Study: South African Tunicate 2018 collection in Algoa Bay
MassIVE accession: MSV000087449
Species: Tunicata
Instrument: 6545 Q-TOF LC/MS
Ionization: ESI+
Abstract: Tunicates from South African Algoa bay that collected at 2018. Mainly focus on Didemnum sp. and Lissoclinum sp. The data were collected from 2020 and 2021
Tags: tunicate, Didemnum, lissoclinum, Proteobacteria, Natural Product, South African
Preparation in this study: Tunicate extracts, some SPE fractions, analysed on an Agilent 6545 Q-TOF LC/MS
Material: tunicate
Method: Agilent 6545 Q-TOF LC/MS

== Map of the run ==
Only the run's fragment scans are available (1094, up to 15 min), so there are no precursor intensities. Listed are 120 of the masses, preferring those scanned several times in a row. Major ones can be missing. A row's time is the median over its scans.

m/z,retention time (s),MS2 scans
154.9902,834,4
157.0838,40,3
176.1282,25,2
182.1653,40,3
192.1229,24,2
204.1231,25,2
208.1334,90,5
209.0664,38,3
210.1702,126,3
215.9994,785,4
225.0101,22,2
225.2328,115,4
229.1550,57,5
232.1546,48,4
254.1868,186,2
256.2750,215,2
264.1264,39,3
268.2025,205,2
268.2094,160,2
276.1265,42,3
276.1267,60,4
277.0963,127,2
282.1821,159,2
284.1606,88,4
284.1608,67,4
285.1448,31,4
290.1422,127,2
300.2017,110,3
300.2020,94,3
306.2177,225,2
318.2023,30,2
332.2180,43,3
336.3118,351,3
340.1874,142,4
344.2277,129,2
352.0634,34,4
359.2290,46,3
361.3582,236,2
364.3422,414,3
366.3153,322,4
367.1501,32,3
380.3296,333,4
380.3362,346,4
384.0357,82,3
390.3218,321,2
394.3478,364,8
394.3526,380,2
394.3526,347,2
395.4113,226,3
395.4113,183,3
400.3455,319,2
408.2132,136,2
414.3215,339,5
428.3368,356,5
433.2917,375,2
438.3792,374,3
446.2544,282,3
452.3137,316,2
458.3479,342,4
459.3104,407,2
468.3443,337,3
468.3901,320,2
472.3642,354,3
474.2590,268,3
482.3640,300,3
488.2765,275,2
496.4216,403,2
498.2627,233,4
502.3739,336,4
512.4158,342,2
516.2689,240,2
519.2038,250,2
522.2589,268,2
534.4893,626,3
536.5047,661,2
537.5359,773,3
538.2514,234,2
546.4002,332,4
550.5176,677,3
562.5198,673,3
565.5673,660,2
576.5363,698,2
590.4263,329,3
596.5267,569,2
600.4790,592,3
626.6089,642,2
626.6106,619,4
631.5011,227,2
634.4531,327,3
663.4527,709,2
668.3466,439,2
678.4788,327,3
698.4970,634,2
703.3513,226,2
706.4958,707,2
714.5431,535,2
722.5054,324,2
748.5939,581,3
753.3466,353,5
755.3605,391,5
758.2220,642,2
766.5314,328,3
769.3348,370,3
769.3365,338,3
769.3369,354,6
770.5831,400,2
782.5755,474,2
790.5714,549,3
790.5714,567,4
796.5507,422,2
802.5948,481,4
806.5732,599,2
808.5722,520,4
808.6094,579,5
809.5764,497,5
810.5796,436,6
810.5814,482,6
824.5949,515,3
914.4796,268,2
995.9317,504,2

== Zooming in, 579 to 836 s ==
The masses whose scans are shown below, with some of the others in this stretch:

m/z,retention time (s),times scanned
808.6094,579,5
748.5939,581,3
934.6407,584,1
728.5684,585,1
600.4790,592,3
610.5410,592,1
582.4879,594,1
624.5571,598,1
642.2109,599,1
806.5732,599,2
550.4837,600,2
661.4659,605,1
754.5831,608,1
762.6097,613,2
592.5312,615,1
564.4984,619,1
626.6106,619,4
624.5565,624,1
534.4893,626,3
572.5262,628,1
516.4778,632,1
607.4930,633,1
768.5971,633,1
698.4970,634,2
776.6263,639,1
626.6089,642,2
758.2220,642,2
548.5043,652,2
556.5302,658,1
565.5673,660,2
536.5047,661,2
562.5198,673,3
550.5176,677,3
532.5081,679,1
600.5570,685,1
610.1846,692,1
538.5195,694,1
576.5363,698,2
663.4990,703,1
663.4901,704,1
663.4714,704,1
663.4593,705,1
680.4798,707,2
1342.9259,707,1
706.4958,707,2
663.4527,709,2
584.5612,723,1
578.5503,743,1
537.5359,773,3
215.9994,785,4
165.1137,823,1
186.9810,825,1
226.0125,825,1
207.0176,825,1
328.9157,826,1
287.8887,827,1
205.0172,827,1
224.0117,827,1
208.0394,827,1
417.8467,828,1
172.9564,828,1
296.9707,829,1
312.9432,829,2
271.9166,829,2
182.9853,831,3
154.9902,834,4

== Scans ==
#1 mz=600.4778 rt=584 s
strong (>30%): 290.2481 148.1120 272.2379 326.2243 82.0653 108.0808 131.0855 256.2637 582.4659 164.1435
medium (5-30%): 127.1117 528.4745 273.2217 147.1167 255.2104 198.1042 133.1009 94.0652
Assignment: Mass differences fit H2O to 582.4659. Tentative formulas, best first: C41H62NO2+, score 0.77; C34H67NO5P+, score 0.17. If right, neutral C41H61NO2, [M+H]+. Under C41H62NO2+: fragment formulas: 582.4659 C41H60NO+, 290.2481 C19H32NO+, 273.2217 C19H29O+, 272.2379 C19H30N+, 256.2637 C16H34NO+, 255.2104 C19H27+, 164.1435 C11H18N+, 148.1120 C10H14N+, 147.1167 C11H15+, 133.1009 C10H13+, 131.0855 C10H11+, 127.1117 C8H15O+, 108.0808 C7H10N+, 94.0652 C6H8N+, 82.0653 C5H8N+.

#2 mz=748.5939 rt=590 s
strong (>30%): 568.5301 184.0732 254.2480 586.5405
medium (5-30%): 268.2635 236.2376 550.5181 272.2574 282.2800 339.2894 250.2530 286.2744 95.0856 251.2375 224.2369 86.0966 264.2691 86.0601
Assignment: Mass differences fit C6H10O5 to 586.5405, C6H12O6 to 568.5301. Low-mass fragments fit 95.0856 C7H11+, 86.0966 C5H12N+, 86.0601 C4H8NO+.

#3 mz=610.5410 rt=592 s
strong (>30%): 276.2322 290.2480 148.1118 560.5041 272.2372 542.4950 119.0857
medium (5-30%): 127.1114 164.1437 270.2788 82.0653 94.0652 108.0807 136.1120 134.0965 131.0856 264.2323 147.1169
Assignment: Best ion formula, uncertain: C37H72NO5+.
Peak formulas, by exact mass: 82.0653: C5H8N+; 94.0652: C6H8N+; 108.0807: C7H10N+; 119.0857: C9H11+; 127.1114: C8H15O+; 131.0856: C10H11+; 134.0965: C9H12N+; 136.1120: C9H14N+; 147.1169: C11H15+; 148.1118: C10H14N+; 164.1437: C11H18N+; 264.2323: C17H30NO+; 270.2788: C17H36NO+; 272.2372: C19H30N+; 276.2322: C18H30NO+; 290.2480: C19H32NO+; 542.4950: C36H64NO2+; 560.5041: C36H66NO3+

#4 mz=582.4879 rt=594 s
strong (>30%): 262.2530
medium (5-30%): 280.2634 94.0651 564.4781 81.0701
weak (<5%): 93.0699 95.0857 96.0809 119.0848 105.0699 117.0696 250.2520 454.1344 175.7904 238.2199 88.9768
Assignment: Probably Cer 38:6;O3, C38H65NO4, as [M+H-H2O]+.
Peak formulas, by exact mass: 81.0701: C6H9+; 93.0699: C7H9+; 94.0651: C6H8N+; 262.2530: C18H32N+; 280.2634: C18H34NO+; 564.4781: C38H62NO2+ (loss of H2O)

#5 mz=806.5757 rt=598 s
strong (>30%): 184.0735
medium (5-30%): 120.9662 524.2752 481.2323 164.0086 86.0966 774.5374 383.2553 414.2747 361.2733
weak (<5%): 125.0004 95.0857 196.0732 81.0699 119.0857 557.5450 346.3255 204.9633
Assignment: Tentatively the lipid PC 38:6 (C46H80NO8P, [M+H]+).
Peak formulas, by exact mass: 86.0966: C5H12N+; 125.0004: C2H6O4P+; 184.0735: C5H15NO4P+; 361.2733: C23H37O3+; 383.2553: C18H40O6P+; 481.2323: C25H38O7P+; 524.2752: C27H43NO7P+

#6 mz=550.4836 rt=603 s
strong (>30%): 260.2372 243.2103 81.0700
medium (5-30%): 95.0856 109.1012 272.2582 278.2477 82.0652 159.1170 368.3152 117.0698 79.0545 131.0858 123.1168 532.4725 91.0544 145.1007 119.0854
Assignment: Ion formula C34H64NO4+; adduct and structure open. Class: Fatty Acyls.
Peak formulas, by exact mass: 79.0545: C6H7+; 81.0700: C6H9+; 82.0652: C5H8N+; 91.0544: C7H7+; 95.0856: C7H11+; 109.1012: C8H13+; 117.0698: C9H9+; 119.0854: C9H11+; 123.1168: C9H15+; 131.0858: C10H11+; 145.1007: C11H13+; 159.1170: C12H15+; 243.2103: C18H27+; 260.2372: C18H30N+; 272.2582: C16H34NO2+; 278.2477: C18H32NO+; 368.3152: C22H42NO3+ (loss of C12H22O); 532.4725: C34H62NO3+ (loss of H2O)

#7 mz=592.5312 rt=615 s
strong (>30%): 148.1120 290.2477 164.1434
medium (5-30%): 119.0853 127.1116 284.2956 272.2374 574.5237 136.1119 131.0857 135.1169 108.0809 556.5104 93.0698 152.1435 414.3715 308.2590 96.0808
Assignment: Best ion formula, uncertain: C37H70NO4+.
Peak formulas, by exact mass: 93.0698: C7H9+; 96.0808: C6H10N+; 108.0809: C7H10N+; 119.0853: C9H11+; 127.1116: C8H15O+; 131.0857: C10H11+; 135.1169: C10H15+; 136.1119: C9H14N+; 148.1120: C10H14N+; 152.1435: C10H18N+; 164.1434: C11H18N+; 272.2374: C19H30N+; 284.2956: C18H38NO+; 290.2477: C19H32NO+; 308.2590: C19H34NO2+; 556.5104: C37H66NO2+ (loss of 2 H2O)

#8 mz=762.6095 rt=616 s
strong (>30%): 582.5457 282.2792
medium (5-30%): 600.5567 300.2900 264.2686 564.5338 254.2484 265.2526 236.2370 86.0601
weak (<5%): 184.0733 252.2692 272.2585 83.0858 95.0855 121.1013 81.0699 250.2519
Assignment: C42H84NO10+; most likely C42H83NO10 as [M+H]+. No structure assigned. Class: Sphingolipids.
Peak formulas, by exact mass: 86.0601: C4H8NO+; 236.2370: C16H30N+; 252.2692: C17H34N+; 254.2484: C16H32NO+; 264.2686: C18H34N+; 265.2526: C18H33O+; 272.2585: C16H34NO2+; 282.2792: C18H36NO+; 300.2900: C18H38NO2+; 564.5338: C36H70NO3+ (loss of C6H14O7); 582.5457: C36H72NO4+ (loss of C6H12O6); 600.5567: C36H74NO5+ (loss of C6H10O5)

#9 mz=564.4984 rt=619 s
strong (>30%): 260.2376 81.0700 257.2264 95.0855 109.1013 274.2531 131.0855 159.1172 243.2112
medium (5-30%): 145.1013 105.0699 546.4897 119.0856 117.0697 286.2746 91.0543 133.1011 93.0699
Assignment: Ion formula C35H66NO4+; adduct and structure open.
Peak formulas, by exact mass: 81.0700: C6H9+; 91.0543: C7H7+; 93.0699: C7H9+; 95.0855: C7H11+; 105.0699: C8H9+; 109.1013: C8H13+; 117.0697: C9H9+; 119.0856: C9H11+; 131.0855: C10H11+; 133.1011: C10H13+; 145.1013: C11H13+; 159.1172: C12H15+; 243.2112: C18H27+; 257.2264: C19H29+; 260.2376: C18H30N+; 274.2531: C19H32N+; 286.2746: C17H36NO2+; 546.4897: C35H64NO3+ (loss of H2O)

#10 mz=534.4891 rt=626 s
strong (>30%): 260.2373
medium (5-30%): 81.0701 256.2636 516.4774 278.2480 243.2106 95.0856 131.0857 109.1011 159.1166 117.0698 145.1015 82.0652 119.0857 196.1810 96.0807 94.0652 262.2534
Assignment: Tentatively the lipid Cer 34:3;O2 (C34H63NO3, [M+H]+).
Peak formulas, by exact mass: 81.0701: C6H9+; 82.0652: C5H8N+; 94.0652: C6H8N+; 95.0856: C7H11+; 96.0807: C6H10N+; 109.1011: C8H13+; 117.0698: C9H9+; 119.0857: C9H11+; 131.0857: C10H11+; 145.1015: C11H13+; 159.1166: C12H15+; 243.2106: C18H27+; 256.2636: C16H34NO+; 260.2373: C18H30N+; 262.2534: C18H32N+; 278.2480: C18H32NO+; 516.4774: C34H62NO2+ (loss of H2O)

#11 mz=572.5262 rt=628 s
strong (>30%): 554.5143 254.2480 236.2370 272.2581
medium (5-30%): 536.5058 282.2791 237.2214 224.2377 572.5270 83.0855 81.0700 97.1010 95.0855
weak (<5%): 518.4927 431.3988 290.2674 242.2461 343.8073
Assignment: C34H70NO5+; most likely C34H69NO5 as [M+H]+. No structure assigned. Class: Sphingolipids.
Peak formulas, by exact mass: 81.0700: C6H9+; 83.0855: C6H11+; 95.0855: C7H11+; 97.1010: C7H13+; 224.2377: C15H30N+; 236.2370: C16H30N+; 237.2214: C16H29O+; 254.2480: C16H32NO+; 272.2581: C16H34NO2+; 282.2791: C18H36NO+; 290.2674: C16H36NO3+; 518.4927: C34H64NO2+ (loss of 3 H2O); 536.5058: C34H66NO3+ (loss of 2 H2O); 554.5143: C34H68NO4+ (loss of H2O); 572.5270: precursor

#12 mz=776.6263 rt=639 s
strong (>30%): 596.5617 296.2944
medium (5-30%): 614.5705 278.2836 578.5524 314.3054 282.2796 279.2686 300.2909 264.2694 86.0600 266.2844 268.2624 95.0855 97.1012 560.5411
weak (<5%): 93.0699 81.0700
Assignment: C43H86NO10+; most likely C43H85NO10 as [M+H]+. No structure assigned.
Peak formulas, by exact mass: 81.0700: C6H9+; 86.0600: C4H8NO+; 93.0699: C7H9+; 95.0855: C7H11+; 97.1012: C7H13+; 264.2694: C18H34N+; 266.2844: C18H36N+; 268.2624: C17H34NO+; 278.2836: C19H36N+; 279.2686: C19H35O+; 282.2796: C18H36NO+; 296.2944: C19H38NO+; 300.2909: C18H38NO2+; 314.3054: C19H40NO2+; 578.5524: C37H72NO3+ (loss of C6H14O7); 596.5617: C37H74NO4+ (loss of C6H12O6); 614.5705: C37H76NO5+ (loss of C6H10O5)

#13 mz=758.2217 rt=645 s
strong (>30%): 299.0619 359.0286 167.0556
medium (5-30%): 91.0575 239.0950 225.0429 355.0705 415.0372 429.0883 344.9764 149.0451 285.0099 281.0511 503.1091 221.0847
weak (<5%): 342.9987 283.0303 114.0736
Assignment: Reads as siloxane background ion.

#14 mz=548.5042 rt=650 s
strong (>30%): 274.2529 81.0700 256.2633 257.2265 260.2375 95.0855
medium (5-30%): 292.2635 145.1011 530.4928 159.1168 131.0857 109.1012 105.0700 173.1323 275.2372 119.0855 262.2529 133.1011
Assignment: Tentatively the lipid Cer 35:3;O2 (C35H65NO3, [M+H]+).
Peak formulas, by exact mass: 81.0700: C6H9+; 95.0855: C7H11+; 105.0700: C8H9+; 109.1012: C8H13+; 119.0855: C9H11+; 131.0857: C10H11+; 133.1011: C10H13+; 145.1011: C11H13+; 159.1168: C12H15+; 173.1323: C13H17+; 256.2633: C16H34NO+; 257.2265: C19H29+; 260.2375: C18H30N+; 262.2529: C18H32N+; 274.2529: C19H32N+; 275.2372: C19H31O+; 292.2635: C19H34NO+; 530.4928: C35H64NO2+ (loss of H2O)

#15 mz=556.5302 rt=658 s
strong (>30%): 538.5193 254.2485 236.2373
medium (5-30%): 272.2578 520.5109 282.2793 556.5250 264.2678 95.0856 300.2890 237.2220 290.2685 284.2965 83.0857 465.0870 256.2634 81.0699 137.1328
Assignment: Tentatively the lipid Cer 34:0;O3 (C34H69NO4, [M+H]+).
Peak formulas, by exact mass: 81.0699: C6H9+; 83.0857: C6H11+; 95.0856: C7H11+; 137.1328: C10H17+; 236.2373: C16H30N+; 237.2220: C16H29O+; 254.2485: C16H32NO+; 256.2634: C16H34NO+; 264.2678: C18H34N+; 272.2578: C16H34NO2+; 282.2793: C18H36NO+; 284.2965: C18H38NO+; 290.2685: C16H36NO3+; 300.2890: C18H38NO2+; 520.5109: C34H66NO2+ (loss of 2 H2O); 538.5193: C34H68NO3+ (loss of H2O); 556.5250: precursor

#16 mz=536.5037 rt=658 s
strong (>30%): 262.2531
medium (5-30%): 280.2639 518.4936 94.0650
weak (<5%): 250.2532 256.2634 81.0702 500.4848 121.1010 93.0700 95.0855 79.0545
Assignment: C34H66NO3+; most likely C34H65NO3 as [M+H]+. No structure assigned.
Peak formulas, by exact mass: 94.0650: C6H8N+; 250.2532: C17H32N+; 262.2531: C18H32N+; 280.2639: C18H34NO+; 518.4936: C34H64NO2+ (loss of H2O)

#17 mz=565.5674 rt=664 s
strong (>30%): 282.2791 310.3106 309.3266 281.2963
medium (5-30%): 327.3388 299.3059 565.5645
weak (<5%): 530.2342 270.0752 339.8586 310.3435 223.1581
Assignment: Likely N-[2-(hexadecanoylamino)ethyl]octadecanamide, CCCCCCCCCCCCCCCCCC(=O)NCCNC(=O)CCCCCCCCCCCCCCC or a close isomer (C36H72N2O2, [M+H]+). Class: Fatty Acyls.
Peak formulas, by exact mass: 281.2963: C18H37N2+; 282.2791: C18H36NO+; 299.3059: C18H39N2O+; 309.3266: C20H41N2+; 310.3106: C20H40NO+; 327.3388: C20H43N2O+; 565.5645: precursor

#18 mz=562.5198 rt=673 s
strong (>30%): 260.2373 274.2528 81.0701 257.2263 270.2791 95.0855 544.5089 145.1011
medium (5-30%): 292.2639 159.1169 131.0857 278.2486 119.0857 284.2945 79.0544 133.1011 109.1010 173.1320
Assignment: [M+H]+ of Cer 36:3;O2, C36H67NO3.
Peak formulas, by exact mass: 79.0544: C6H7+; 81.0701: C6H9+; 95.0855: C7H11+; 109.1010: C8H13+; 119.0857: C9H11+; 131.0857: C10H11+; 133.1011: C10H13+; 145.1011: C11H13+; 159.1169: C12H15+; 173.1320: C13H17+; 257.2263: C19H29+; 260.2373: C18H30N+; 270.2791: C17H36NO+; 274.2528: C19H32N+; 278.2486: C18H32NO+; 284.2945: C18H38NO+; 292.2639: C19H34NO+; 544.5089: C36H66NO2+ (loss of H2O)

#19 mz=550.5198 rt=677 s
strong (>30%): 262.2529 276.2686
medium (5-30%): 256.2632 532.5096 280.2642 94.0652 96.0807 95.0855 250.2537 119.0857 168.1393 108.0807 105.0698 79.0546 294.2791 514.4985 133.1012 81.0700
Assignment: C35H68NO3+; most likely C35H67NO3 as [M+H]+. No structure assigned.
Peak formulas, by exact mass: 79.0546: C6H7+; 81.0700: C6H9+; 94.0652: C6H8N+; 95.0855: C7H11+; 96.0807: C6H10N+; 105.0698: C8H9+; 108.0807: C7H10N+; 119.0857: C9H11+; 133.1012: C10H13+; 168.1393: C10H18NO+; 250.2537: C17H32N+; 256.2632: C16H34NO+; 262.2529: C18H32N+; 276.2686: C19H34N+; 280.2642: C18H34NO+; 294.2791: C19H36NO+; 514.4985: C35H64NO+ (loss of 2 H2O); 532.5096: C35H66NO2+ (loss of H2O)

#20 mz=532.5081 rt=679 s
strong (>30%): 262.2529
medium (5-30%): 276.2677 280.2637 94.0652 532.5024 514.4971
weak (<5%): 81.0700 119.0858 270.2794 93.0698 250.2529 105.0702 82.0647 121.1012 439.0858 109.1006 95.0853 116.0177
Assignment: Comes out with scan 19, and the two masses fit one molecule, C35H67NO3, as [M+H]+ there and [M+H-H2O]+ here. That would make the ion C35H66NO2+.
Peak formulas, by exact mass: 81.0700: C6H9+; 94.0652: C6H8N+; 262.2529: C18H32N+; 276.2677: C19H34N+; 280.2637: C18H34NO+; 514.4971: C35H64NO+ (loss of H2O)

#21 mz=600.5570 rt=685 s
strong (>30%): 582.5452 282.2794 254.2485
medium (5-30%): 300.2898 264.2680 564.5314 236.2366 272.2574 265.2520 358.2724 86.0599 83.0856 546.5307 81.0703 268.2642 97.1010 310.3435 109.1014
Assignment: C36H74NO5+; most likely C36H73NO5 as [M+H]+. No structure assigned. Class: Sphingolipids.
Peak formulas, by exact mass: 81.0703: C6H9+; 83.0856: C6H11+; 86.0599: C4H8NO+; 97.1010: C7H13+; 109.1014: C8H13+; 236.2366: C16H30N+; 254.2485: C16H32NO+; 264.2680: C18H34N+; 265.2520: C18H33O+; 268.2642: C17H34NO+; 272.2574: C16H34NO2+; 282.2794: C18H36NO+; 300.2898: C18H38NO2+; 564.5314: C36H70NO3+ (loss of 2 H2O); 582.5452: C36H72NO4+ (loss of H2O)

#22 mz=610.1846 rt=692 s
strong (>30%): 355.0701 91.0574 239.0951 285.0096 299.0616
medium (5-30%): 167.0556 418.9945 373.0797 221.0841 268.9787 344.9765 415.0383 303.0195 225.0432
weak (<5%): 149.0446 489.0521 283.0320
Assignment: Reads as siloxane background ion.

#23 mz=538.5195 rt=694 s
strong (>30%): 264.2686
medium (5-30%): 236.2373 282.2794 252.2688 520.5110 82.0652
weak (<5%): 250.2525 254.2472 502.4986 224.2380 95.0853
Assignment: [M+H]+ of Cer 18:1;O2/16:0, C34H67NO3 (rule-based lipid annotation).
Peak formulas, by exact mass: 82.0652: C5H8N+; 236.2373: C16H30N+; 250.2525: C17H32N+; 252.2688: C17H34N+; 264.2686: C18H34N+; 282.2794: C18H36NO+; 520.5110: C34H66NO2+ (loss of H2O)

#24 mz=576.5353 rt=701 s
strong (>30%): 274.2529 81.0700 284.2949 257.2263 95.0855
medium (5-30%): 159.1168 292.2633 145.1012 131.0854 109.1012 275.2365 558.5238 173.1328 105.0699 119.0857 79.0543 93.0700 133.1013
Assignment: C37H70NO3+; most likely C37H69NO3 as [M+H]+. No structure assigned. Class: Sphingolipids.
Peak formulas, by exact mass: 79.0543: C6H7+; 81.0700: C6H9+; 93.0700: C7H9+; 95.0855: C7H11+; 105.0699: C8H9+; 109.1012: C8H13+; 119.0857: C9H11+; 131.0854: C10H11+; 133.1013: C10H13+; 145.1012: C11H13+; 159.1168: C12H15+; 173.1328: C13H17+; 257.2263: C19H29+; 274.2529: C19H32N+; 275.2365: C19H31O+; 284.2949: C18H38NO+; 292.2633: C19H34NO+; 558.5238: C37H68NO2+ (loss of H2O)

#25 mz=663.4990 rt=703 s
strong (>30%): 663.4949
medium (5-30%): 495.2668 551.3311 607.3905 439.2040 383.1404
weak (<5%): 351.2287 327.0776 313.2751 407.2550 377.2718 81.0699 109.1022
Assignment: Best ion formula, uncertain: C41H68NaO5+. Another ion of the same compound would help confirm this.

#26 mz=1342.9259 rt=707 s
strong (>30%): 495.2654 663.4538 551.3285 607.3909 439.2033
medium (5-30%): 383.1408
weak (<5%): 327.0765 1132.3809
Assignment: Ion formula C84H130NO8P2+; adduct and structure open. Another ion of the same compound would help confirm this. Some main peaks are unassigned, so the spectrum may be mixed.

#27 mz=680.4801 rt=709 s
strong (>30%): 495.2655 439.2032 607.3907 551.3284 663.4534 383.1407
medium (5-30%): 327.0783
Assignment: [M+NH4]+ of C42H63O4P, probably Tris(2,4-di-tert-butylphenyl)phosphate, CC(C)(C)c1ccc(OP(=O)(Oc2ccc(C(C)(C)C)cc2C(C)(C)C)Oc2ccc(C(C)(C)C)cc2C(C)(C)C)c(C(C)(C)C)c1. Class: Organic phosphoric acids and derivatives.
Ranked candidates for C42H63O4P [M+NH4]+: Tris(2,4-di-tert-butylphenyl)phosphate, CC(C)(C)c1ccc(OP(=O)(Oc2ccc(C(C)(C)C)cc2C(C)(C)C)Oc2ccc(C(C)(C)C)cc2C(C)(C)C)c(C(C)(C)C)c1, p=0.84; other, p=0.16
Peak formulas, by exact mass: 327.0783: C18H16O4P+; 383.1407: C22H24O4P+; 439.2032: C26H32O4P+; 495.2655: C30H40O4P+ (loss of C12H27N); 551.3284: C34H48O4P+ (loss of C8H19N); 607.3907: C38H56O4P+ (loss of C4H11N); 663.4534: C42H64O4P+ (loss of NH3)

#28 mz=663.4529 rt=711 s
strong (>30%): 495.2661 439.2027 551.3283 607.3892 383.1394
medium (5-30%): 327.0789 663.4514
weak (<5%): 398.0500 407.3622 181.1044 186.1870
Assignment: Appears at about the same time as scan 27, and together they fit one molecule, C42H63O4P, as [M+NH4]+ there and [M+H]+ here. C42H63O4P, seen as [M+H]+. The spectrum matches Tris(2,4-di-tert-butylphenyl)phosphate, CC(C)(C)c1ccc(OP(=O)(Oc2ccc(C(C)(C)C)cc2C(C)(C)C)Oc2ccc(C(C)(C)C)cc2C(C)(C)C)c(C(C)(C)C)c1 (MSI level 2). Belongs to Organic acids and derivatives > Organic phosphoric acids and derivatives.
Peak formulas, by exact mass: 383.1394: C22H24O4P+; 439.2027: C26H32O4P+; 495.2661: C30H40O4P+ (loss of C12H24); 551.3283: C34H48O4P+ (loss of C8H16); 607.3892: C38H56O4P+ (loss of C4H8); 663.4514: precursor

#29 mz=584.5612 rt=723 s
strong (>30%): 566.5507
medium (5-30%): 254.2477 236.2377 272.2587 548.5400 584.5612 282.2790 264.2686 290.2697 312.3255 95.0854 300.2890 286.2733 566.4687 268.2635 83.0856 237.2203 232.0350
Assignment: Tentatively the lipid Cer 36:0;O3 (C36H73NO4, [M+H]+).
Peak formulas, by exact mass: 83.0856: C6H11+; 95.0854: C7H11+; 236.2377: C16H30N+; 237.2203: C16H29O+; 254.2477: C16H32NO+; 264.2686: C18H34N+; 268.2635: C17H34NO+; 272.2587: C16H34NO2+; 282.2790: C18H36NO+; 286.2733: C17H36NO2+; 290.2697: C16H36NO3+; 300.2890: C18H38NO2+; 312.3255: C20H42NO+; 548.5400: C36H70NO2+ (loss of 2 H2O); 566.5507: C36H72NO3+ (loss of H2O); 584.5612: precursor

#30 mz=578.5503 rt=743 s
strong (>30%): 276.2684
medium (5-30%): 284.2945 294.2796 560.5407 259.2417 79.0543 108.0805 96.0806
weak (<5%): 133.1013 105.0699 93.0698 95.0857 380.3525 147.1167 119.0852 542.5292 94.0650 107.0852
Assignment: C37H72NO3+; most likely C37H71NO3 as [M+H]+. No structure assigned.
Peak formulas, by exact mass: 79.0543: C6H7+; 93.0698: C7H9+; 95.0857: C7H11+; 96.0806: C6H10N+; 105.0699: C8H9+; 108.0805: C7H10N+; 133.1013: C10H13+; 259.2417: C19H31+; 276.2684: C19H34N+; 284.2945: C18H38NO+; 294.2796: C19H36NO+; 380.3525: C24H46NO2+ (loss of C13H26O); 560.5407: C37H70NO2+ (loss of H2O)

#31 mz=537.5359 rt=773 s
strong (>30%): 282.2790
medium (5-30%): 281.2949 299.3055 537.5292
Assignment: Likely N-[2-(hexadecanoylamino)ethyl]hexadecanamide, CCCCCCCCCCCCCCCC(=O)NCCNC(=O)CCCCCCCCCCCCCCC or a close isomer (C34H68N2O2, [M+H]+). Class: Fatty Acyls.
Peak formulas, by exact mass: 281.2949: C18H37N2+; 282.2790: C18H36NO+; 299.3055: C18H39N2O+; 537.5292: precursor

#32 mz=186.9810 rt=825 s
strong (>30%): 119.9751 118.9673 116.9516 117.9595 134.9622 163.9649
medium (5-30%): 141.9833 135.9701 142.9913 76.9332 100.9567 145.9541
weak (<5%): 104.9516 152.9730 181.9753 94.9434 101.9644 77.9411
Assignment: Reads as inorganic or metal-containing ion.

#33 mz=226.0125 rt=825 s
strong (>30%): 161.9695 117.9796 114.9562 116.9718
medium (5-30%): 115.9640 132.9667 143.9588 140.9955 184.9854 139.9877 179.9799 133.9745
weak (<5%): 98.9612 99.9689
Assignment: Reads as inorganic or metal-containing ion.

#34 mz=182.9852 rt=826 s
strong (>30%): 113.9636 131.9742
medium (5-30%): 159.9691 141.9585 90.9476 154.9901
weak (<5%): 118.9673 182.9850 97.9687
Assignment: Reads as inorganic or metal-containing ion.

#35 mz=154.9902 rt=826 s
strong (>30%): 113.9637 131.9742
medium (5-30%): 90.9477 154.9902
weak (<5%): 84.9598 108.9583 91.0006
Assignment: Reads as inorganic or metal-containing ion.

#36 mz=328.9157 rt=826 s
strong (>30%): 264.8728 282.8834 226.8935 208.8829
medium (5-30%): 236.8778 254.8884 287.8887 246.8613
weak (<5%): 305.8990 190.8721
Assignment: Reads as inorganic or metal-containing ion.

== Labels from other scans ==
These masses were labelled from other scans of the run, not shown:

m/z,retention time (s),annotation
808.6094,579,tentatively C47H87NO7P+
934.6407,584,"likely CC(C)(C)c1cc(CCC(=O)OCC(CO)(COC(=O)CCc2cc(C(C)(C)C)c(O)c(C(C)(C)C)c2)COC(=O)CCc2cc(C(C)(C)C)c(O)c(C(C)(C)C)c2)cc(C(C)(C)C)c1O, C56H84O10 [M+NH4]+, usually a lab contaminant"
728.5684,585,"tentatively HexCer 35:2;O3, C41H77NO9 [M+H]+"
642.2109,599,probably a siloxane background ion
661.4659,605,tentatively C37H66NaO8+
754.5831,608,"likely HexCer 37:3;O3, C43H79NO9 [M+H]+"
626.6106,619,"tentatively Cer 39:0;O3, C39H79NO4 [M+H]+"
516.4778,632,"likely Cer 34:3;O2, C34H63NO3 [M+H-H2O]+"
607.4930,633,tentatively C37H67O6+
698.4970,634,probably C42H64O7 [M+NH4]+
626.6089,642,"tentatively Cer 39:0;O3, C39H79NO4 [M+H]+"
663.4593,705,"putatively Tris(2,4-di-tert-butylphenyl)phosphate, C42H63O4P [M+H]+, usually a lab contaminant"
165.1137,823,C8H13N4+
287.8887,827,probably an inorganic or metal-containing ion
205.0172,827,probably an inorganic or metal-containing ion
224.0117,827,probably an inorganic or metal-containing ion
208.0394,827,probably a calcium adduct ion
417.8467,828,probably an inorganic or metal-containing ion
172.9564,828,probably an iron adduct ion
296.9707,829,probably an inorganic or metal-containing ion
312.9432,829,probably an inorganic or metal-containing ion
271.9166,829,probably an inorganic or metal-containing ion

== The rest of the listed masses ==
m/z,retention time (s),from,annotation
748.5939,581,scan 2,unlabelled
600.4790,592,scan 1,unlabelled
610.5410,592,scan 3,tentatively C37H72NO5+
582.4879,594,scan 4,"likely Cer 38:6;O3, C38H65NO4 [M+H-H2O]+"
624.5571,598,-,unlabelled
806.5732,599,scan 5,"tentatively PC 38:6, C46H80NO8P [M+H]+"
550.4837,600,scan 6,C34H64NO4+
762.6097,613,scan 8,probably C42H83NO10 [M+H]+
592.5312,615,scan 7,tentatively C37H70NO4+
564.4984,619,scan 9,C35H66NO4+
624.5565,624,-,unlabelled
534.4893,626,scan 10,"tentatively Cer 34:3;O2, C34H63NO3 [M+H]+"
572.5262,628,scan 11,probably C34H69NO5 [M+H]+
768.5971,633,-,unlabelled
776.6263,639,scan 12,probably C43H85NO10 [M+H]+
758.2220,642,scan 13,probably a siloxane background ion
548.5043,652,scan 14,"tentatively Cer 35:3;O2, C35H65NO3 [M+H]+"
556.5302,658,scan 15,"tentatively Cer 34:0;O3, C34H69NO4 [M+H]+"
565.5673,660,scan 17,"likely N-[2-(hexadecanoylamino)ethyl]octadecanamide or an isomer, C36H72N2O2 [M+H]+, usually a lab contaminant"
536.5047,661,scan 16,probably C34H65NO3 [M+H]+
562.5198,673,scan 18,"Cer 36:3;O2, C36H67NO3 [M+H]+"
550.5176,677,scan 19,probably C35H67NO3 [M+H]+
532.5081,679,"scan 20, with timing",probably [M+H-H2O]+ of the molecule that gives 550.5176 (C35H67NO3)
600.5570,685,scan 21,probably C36H73NO5 [M+H]+
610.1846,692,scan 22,probably a siloxane background ion
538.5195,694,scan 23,"Cer 18:1;O2/16:0, C34H67NO3 [M+H]+"
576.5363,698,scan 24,probably C37H69NO3 [M+H]+
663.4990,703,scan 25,tentatively C41H68NaO5+
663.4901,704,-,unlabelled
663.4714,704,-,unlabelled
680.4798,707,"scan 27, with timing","probably [M+NH4]+ of the molecule that gives 663.4527 (putatively Tris(2,4-di-tert-butylphenyl)phosphate), usually a lab contaminant"
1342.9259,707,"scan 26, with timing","probably [2M+NH4]+ of the molecule that gives 663.4527 (putatively Tris(2,4-di-tert-butylphenyl)phosphate), usually a lab contaminant"
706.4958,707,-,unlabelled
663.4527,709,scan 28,"putatively Tris(2,4-di-tert-butylphenyl)phosphate, C42H63O4P [M+H]+, usually a lab contaminant"
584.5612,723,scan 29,"tentatively Cer 36:0;O3, C36H73NO4 [M+H]+"
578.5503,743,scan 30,probably C37H71NO3 [M+H]+
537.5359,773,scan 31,"likely N-[2-(hexadecanoylamino)ethyl]hexadecanamide or an isomer, C34H68N2O2 [M+H]+, usually a lab contaminant"
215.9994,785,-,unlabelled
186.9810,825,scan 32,probably an inorganic or metal-containing ion
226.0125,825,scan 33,probably an inorganic or metal-containing ion
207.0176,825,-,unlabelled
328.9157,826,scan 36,probably an inorganic or metal-containing ion
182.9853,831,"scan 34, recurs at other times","probably an inorganic or metal-containing ion (perhaps background, or a peak's tail)"
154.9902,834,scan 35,probably an inorganic or metal-containing ion

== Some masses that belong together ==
- At 677 s, 2 masses probably come from one molecule, C35H67NO3: 550.5176 [M+H]+ and 532.5081 [M+H-H2O]+.
- At 709 s, 3 masses probably come from one molecule, putatively Tris(2,4-di-tert-butylphenyl)phosphate (C42H63O4P), usually a lab contaminant: 663.4527 [M+H]+, 680.4798 [M+NH4]+ and 1342.9259 [2M+NH4]+.